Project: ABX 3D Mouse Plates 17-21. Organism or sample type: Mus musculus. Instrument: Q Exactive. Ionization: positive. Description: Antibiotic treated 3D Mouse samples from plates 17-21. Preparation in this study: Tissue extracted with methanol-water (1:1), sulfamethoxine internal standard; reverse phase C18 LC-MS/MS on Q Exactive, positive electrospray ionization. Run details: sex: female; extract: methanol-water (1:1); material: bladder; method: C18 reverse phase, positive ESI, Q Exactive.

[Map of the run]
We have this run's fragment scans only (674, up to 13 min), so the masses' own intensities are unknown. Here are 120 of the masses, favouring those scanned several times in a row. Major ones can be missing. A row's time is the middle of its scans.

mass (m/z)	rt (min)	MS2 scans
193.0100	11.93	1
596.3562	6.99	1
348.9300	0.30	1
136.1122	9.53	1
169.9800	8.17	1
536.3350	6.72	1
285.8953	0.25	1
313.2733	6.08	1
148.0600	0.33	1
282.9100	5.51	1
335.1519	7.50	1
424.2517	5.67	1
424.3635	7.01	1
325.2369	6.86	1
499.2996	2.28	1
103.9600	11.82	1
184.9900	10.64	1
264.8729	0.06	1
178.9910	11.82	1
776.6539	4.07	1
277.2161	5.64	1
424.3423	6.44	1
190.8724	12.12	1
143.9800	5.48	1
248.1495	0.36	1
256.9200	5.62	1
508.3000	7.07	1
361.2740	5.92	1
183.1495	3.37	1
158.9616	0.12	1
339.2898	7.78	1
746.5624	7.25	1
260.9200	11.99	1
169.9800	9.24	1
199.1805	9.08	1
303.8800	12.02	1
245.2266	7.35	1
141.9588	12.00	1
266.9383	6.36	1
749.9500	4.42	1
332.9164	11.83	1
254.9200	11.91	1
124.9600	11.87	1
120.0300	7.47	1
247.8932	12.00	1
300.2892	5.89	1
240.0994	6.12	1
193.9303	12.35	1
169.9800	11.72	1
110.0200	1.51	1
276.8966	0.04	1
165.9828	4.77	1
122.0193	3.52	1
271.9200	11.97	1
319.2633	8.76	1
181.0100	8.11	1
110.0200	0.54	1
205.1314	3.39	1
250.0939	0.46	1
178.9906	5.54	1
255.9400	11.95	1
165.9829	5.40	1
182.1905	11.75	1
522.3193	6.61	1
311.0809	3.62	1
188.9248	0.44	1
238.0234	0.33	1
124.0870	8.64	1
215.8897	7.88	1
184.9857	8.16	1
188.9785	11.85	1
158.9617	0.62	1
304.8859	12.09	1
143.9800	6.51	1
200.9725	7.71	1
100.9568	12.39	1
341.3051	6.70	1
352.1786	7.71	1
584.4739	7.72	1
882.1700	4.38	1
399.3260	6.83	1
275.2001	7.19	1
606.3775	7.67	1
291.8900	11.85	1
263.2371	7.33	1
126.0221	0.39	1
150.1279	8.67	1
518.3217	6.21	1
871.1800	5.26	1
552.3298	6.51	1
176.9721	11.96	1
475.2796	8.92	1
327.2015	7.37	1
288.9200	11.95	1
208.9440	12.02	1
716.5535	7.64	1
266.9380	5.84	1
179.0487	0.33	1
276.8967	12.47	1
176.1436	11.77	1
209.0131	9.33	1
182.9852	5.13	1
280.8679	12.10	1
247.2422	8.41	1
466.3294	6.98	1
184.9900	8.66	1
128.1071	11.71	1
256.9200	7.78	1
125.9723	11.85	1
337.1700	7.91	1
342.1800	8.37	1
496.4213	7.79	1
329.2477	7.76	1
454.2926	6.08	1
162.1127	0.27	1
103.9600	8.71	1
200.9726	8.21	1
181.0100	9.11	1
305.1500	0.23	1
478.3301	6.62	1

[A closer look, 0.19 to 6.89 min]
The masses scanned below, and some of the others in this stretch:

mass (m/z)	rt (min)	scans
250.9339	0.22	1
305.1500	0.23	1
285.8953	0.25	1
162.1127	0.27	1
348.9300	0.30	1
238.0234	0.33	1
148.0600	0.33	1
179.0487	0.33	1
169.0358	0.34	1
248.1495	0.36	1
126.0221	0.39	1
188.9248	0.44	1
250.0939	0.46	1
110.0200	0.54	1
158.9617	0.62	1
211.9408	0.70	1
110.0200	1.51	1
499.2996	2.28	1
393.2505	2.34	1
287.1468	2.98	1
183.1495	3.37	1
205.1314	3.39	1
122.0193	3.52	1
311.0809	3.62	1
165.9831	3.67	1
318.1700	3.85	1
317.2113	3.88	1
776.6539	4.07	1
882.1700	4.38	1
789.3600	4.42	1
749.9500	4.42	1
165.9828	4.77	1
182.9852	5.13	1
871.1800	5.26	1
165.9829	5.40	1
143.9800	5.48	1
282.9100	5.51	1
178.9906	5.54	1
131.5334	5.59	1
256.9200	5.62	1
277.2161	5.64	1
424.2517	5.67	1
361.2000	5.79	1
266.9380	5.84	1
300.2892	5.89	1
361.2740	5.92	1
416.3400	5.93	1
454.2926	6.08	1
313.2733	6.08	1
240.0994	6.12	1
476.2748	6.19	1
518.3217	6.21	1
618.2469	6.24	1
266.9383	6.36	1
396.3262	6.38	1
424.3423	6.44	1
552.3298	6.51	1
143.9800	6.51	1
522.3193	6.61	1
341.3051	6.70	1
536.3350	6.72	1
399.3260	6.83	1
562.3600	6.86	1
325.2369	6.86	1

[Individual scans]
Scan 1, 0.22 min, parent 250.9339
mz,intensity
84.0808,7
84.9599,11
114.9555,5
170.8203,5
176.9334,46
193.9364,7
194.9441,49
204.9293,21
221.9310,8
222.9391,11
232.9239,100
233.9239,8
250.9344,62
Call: Likely inorganic or metal-containing ion. Estimated probability 0.80.

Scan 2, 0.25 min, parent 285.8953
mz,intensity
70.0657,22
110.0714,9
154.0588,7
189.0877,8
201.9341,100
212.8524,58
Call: Likely inorganic or metal-containing ion. Estimated probability 0.80.

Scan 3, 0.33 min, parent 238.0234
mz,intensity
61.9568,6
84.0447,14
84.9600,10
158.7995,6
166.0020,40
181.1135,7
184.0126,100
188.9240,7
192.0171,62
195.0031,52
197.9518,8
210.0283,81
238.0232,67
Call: Likely metal adduct ion. Estimated probability 0.56.

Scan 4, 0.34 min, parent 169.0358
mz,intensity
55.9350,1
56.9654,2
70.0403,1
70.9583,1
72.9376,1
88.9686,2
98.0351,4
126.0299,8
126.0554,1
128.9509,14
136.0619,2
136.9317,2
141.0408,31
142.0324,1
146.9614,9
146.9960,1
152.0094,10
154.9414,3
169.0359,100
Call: [M+H]+ of C5H4N4O3, probably Uric acid, O=c1[nH]c(=O)c2[nH]c(O)nc2[nH]1. Estimated probability 0.87.
Assigned peaks: 98.0351 C3H4N3O+; 126.0299 C4H4N3O2+; 141.0408 C4H5N4O2+; 169.0359 C5H5N4O3+ precursor
Structure candidates for C5H4N4O3 [M+H]+, most likely first: Uric acid, O=c1[nH]c(=O)c2[nH]c(O)nc2[nH]1, p=87%; 2,4-dihydro-1H-pyrazolo[4,3-d]pyrimidine-3,5,7-trione, O=c1[nH]c(=O)c2[nH][nH]c(=O)c2[nH]1, p=3%; none of these, p=10%

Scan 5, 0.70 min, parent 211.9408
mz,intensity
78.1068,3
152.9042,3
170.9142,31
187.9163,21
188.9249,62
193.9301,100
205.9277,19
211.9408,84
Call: Likely inorganic or metal-containing ion. Estimated probability 0.80.

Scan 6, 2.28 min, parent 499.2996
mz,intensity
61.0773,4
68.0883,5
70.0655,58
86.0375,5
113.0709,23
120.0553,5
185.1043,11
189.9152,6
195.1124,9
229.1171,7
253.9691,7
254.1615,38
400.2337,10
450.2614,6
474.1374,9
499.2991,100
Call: By mass alone: 120.0553 C6H6N3+, 113.0709 C5H9N2O+, 70.0655 C4H8N+.

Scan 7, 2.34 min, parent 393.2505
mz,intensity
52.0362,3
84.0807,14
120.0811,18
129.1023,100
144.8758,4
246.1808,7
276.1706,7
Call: [M+H]+ of C20H32N4O4; probably Phe-Lys-Val, CC(C)C(NC(=O)C(CCCCN)NC(=O)C(N)Cc1ccccc1)C(=O)O or a near isomer. Estimated probability 0.71.
Assigned peaks: 84.0807 C5H10N+; 120.0811 C8H10N+; 129.1023 C6H13N2O+; 246.1808 C11H24N3O3+; 276.1706 C15H22N3O2+

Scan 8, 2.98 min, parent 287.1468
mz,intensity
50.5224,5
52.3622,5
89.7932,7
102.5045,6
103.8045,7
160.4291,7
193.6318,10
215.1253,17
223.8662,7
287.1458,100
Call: The ion is C12H24NaO6+. Another ion of the same compound would help confirm this.

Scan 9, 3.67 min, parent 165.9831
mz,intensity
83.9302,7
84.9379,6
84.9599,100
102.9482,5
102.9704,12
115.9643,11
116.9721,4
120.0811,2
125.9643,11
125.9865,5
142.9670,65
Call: Likely inorganic or metal-containing ion. Estimated probability 0.80.

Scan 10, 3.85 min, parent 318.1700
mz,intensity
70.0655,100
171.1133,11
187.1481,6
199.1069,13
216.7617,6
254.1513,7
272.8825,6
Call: Formula candidates: C18H24NO4+, score 0.61. If C18H24NO4+: assigned ions: 187.1481 C14H19+, 70.0655 C4H8N+.

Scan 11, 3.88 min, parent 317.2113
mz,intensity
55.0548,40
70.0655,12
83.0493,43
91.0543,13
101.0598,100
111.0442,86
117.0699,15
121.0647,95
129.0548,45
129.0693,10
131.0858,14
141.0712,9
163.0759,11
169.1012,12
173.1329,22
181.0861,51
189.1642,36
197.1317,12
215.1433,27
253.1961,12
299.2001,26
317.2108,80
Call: Neutral losses: H2O to 299.2001, CH2O2 + H2O to 253.1961. By mass alone: 173.1329 C13H17+, 169.1012 C13H13+, 131.0858 C10H11+, 129.0548 C6H9O3+, 121.0647 C8H9O+, 117.0699 C9H9+, 111.0442 C6H7O2+, 101.0598 C5H9O2+, 91.0543 C7H7+, 83.0493 C5H7O+, 70.0655 C4H8N+, 55.0548 C4H7+.

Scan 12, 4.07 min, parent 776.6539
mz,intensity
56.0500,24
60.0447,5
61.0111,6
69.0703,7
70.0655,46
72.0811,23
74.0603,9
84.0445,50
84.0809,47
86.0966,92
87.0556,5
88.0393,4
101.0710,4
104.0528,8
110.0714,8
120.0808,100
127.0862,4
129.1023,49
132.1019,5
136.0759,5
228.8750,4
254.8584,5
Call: By mass alone: 132.1019 C6H14NO2+, 129.1023 C6H13N2O+, 120.0808 C8H10N+, 110.0714 C5H8N3+, 86.0966 C5H12N+, 84.0809 C5H10N+, 84.0445 C4H6NO+, 74.0603 C3H8NO+, 72.0811 C4H10N+, 70.0655 C4H8N+, 69.0703 C5H9+, 60.0447 C2H6NO+, 56.0500 C3H6N+.

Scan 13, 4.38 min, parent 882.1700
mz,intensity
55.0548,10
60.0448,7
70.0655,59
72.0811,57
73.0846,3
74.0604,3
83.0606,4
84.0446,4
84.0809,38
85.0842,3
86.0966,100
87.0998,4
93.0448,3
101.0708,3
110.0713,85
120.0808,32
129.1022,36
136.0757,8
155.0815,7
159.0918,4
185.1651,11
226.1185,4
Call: By mass alone: 155.0815 C7H11N2O2+, 136.0757 C8H10NO+, 129.1022 C6H13N2O+, 120.0808 C8H10N+, 110.0713 C5H8N3+, 86.0966 C5H12N+, 84.0809 C5H10N+, 72.0811 C4H10N+, 70.0655 C4H8N+, 60.0448 C2H6NO+, 55.0548 C4H7+.

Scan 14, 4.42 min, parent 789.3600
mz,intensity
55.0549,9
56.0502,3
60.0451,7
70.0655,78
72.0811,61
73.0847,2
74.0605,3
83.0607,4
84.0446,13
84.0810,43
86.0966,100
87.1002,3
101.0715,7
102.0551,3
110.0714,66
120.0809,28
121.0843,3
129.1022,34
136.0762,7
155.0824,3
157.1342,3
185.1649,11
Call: By mass alone: 136.0762 C8H10NO+, 129.1022 C6H13N2O+, 120.0809 C8H10N+, 110.0714 C5H8N3+, 101.0715 C4H9N2O+, 86.0966 C5H12N+, 84.0810 C5H10N+, 84.0446 C4H6NO+, 72.0811 C4H10N+, 70.0655 C4H8N+, 60.0451 C2H6NO+, 55.0549 C4H7+.

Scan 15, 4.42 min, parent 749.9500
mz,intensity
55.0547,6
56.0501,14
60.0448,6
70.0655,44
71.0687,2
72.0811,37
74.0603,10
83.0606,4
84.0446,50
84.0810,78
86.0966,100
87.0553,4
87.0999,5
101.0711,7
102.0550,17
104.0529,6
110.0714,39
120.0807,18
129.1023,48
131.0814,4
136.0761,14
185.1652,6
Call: By mass alone: 136.0761 C8H10NO+, 129.1023 C6H13N2O+, 120.0807 C8H10N+, 110.0714 C5H8N3+, 102.0550 C4H8NO2+, 101.0711 C4H9N2O+, 86.0966 C5H12N+, 84.0810 C5H10N+, 84.0446 C4H6NO+, 74.0603 C3H8NO+, 72.0811 C4H10N+, 70.0655 C4H8N+, 60.0448 C2H6NO+, 56.0501 C3H6N+, 55.0547 C4H7+.

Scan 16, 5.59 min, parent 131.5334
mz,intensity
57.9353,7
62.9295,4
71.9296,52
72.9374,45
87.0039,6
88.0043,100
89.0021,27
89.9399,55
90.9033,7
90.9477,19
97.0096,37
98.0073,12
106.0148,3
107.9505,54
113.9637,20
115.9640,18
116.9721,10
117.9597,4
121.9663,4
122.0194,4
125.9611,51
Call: Likely inorganic or metal-containing ion. Estimated probability 0.80.

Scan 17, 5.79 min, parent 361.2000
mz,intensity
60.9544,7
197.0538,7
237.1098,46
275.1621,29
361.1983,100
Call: Best ion formula, uncertain: C19H30NaO5+. A better scan would help confirm this. Estimated probability 0.85.
Assigned peaks: 237.1098 C11H18NaO4+; 275.1621 C15H24NaO3+; 361.1983 C19H30NaO5+ precursor

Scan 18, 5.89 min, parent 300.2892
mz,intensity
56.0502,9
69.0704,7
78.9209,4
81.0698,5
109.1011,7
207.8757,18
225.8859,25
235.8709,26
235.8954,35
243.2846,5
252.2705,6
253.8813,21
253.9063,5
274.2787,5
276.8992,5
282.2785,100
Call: A weak lead: SPB 18:1;O2, C18H37NO2, [M+H]+. Much of the strong signal is not assigned to this ion.

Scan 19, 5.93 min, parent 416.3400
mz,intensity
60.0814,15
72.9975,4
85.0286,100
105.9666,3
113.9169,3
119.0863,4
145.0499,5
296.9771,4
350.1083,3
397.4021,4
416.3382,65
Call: By mass alone: 85.0286 C4H5O2+, 60.0814 C3H10N+.

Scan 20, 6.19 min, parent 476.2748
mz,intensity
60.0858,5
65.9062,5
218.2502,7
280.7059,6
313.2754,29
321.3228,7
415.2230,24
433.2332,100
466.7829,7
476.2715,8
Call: A weak lead: LPE 16:0, C21H44NO7P, [M+Na]+. Estimated probability 0.58.
Assigned peaks: 415.2230 C19H37NaO6P+; 433.2332 C19H39NaO7P+; 476.2715 C21H44NNaO7P+ precursor

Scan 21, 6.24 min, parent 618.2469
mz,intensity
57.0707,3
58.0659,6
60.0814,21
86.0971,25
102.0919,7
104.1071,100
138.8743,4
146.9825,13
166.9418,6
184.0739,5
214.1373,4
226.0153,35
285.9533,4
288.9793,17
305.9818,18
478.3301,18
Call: By mass alone: 104.1071 C5H14NO+, 102.0919 C5H12NO+, 86.0971 C5H12N+, 60.0814 C3H10N+.

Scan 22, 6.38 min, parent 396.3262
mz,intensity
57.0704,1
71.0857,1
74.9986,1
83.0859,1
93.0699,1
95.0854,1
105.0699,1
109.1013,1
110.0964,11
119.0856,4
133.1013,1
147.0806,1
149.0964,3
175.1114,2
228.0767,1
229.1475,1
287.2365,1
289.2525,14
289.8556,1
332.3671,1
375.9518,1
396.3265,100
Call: Best ion formula, uncertain: C27H42NO+. Estimated probability 0.67.
Assigned peaks: 57.0704 C4H9+; 71.0857 C5H11+; 83.0859 C6H11+; 93.0699 C7H9+; 95.0854 C7H11+; 105.0699 C8H9+; 109.1013 C8H13+; 110.0964 C7H12N+; 119.0856 C9H11+; 133.1013 C10H13+; 147.0806 C10H11O+; 149.0964 C10H13O+; 175.1114 C12H15O+; 287.2365 C20H31O+; 289.2525 C20H33O+; 396.3265 C27H42NO+ precursor

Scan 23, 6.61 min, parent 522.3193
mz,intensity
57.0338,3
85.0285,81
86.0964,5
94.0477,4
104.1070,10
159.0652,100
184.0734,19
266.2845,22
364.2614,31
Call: A weak lead: PE O-20:2;O, C25H48NO8P, [M+H]+. Estimated probability 0.91.
Assigned peaks: 85.0285 C4H5O2+; 86.0964 C5H12N+; 104.1070 C5H14NO+; 159.0652 C7H11O4+; 184.0734 C5H15NO4P+; 266.2845 C18H36N+; 364.2614 C18H39NO4P+

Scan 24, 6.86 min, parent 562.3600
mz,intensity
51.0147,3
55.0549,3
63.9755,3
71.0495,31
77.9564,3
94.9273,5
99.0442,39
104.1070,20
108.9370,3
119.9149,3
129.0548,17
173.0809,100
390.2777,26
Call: By mass alone: 129.0548 C6H9O3+, 104.1070 C5H14NO+, 99.0442 C5H7O2+, 71.0495 C4H7O+.

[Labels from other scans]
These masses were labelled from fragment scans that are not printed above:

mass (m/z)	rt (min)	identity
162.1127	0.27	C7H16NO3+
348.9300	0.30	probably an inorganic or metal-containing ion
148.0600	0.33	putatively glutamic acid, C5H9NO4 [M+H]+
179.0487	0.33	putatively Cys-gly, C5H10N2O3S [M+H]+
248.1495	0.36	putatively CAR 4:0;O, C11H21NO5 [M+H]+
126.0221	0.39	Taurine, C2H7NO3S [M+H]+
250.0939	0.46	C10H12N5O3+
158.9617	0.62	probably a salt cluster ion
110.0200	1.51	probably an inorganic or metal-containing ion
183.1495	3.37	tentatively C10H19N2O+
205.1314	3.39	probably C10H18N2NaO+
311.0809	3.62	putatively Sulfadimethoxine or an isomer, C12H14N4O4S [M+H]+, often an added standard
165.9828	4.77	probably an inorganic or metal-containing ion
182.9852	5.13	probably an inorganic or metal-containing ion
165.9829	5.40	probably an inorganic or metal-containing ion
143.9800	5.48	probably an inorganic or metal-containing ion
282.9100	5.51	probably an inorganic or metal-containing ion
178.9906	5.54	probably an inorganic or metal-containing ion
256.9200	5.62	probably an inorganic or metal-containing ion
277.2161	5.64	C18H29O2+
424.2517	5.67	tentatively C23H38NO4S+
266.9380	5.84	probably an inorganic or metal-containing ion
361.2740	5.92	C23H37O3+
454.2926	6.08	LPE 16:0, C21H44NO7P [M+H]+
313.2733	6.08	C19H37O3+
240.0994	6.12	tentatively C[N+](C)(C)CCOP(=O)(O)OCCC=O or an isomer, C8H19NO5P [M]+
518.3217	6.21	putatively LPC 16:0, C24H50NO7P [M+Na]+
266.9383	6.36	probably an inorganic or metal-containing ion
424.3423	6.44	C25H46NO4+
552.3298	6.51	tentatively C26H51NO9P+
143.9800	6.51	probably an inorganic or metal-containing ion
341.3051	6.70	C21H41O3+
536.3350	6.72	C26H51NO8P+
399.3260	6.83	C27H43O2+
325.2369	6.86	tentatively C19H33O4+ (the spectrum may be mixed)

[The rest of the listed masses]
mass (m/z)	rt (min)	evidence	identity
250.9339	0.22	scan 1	probably an inorganic or metal-containing ion
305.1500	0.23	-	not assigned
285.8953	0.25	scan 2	probably an inorganic or metal-containing ion
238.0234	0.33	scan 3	probably a metal adduct ion
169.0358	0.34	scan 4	likely Uric acid, C5H4N4O3 [M+H]+
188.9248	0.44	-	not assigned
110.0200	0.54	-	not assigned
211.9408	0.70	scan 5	probably an inorganic or metal-containing ion
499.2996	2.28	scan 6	not assigned
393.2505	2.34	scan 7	likely Phe-Lys-Val or an isomer, C20H32N4O4 [M+H]+
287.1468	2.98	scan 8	probably C12H24NaO6+
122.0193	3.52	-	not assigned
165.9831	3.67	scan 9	probably an inorganic or metal-containing ion
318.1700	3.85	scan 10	not assigned
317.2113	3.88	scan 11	not assigned
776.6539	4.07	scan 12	not assigned
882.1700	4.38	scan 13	not assigned
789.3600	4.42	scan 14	not assigned
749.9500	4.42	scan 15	not assigned
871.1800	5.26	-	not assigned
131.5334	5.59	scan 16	probably an inorganic or metal-containing ion
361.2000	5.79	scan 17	tentatively C19H30NaO5+
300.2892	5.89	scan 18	tentatively SPB 18:1;O2, C18H37NO2 [M+H]+ (the spectrum may be mixed)
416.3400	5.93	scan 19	not assigned
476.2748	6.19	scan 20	tentatively LPE 16:0, C21H44NO7P [M+Na]+
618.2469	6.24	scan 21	not assigned
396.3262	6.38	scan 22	tentatively C27H42NO+
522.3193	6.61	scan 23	tentatively PE O-20:2;O, C25H48NO8P [M+H]+
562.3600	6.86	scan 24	not assigned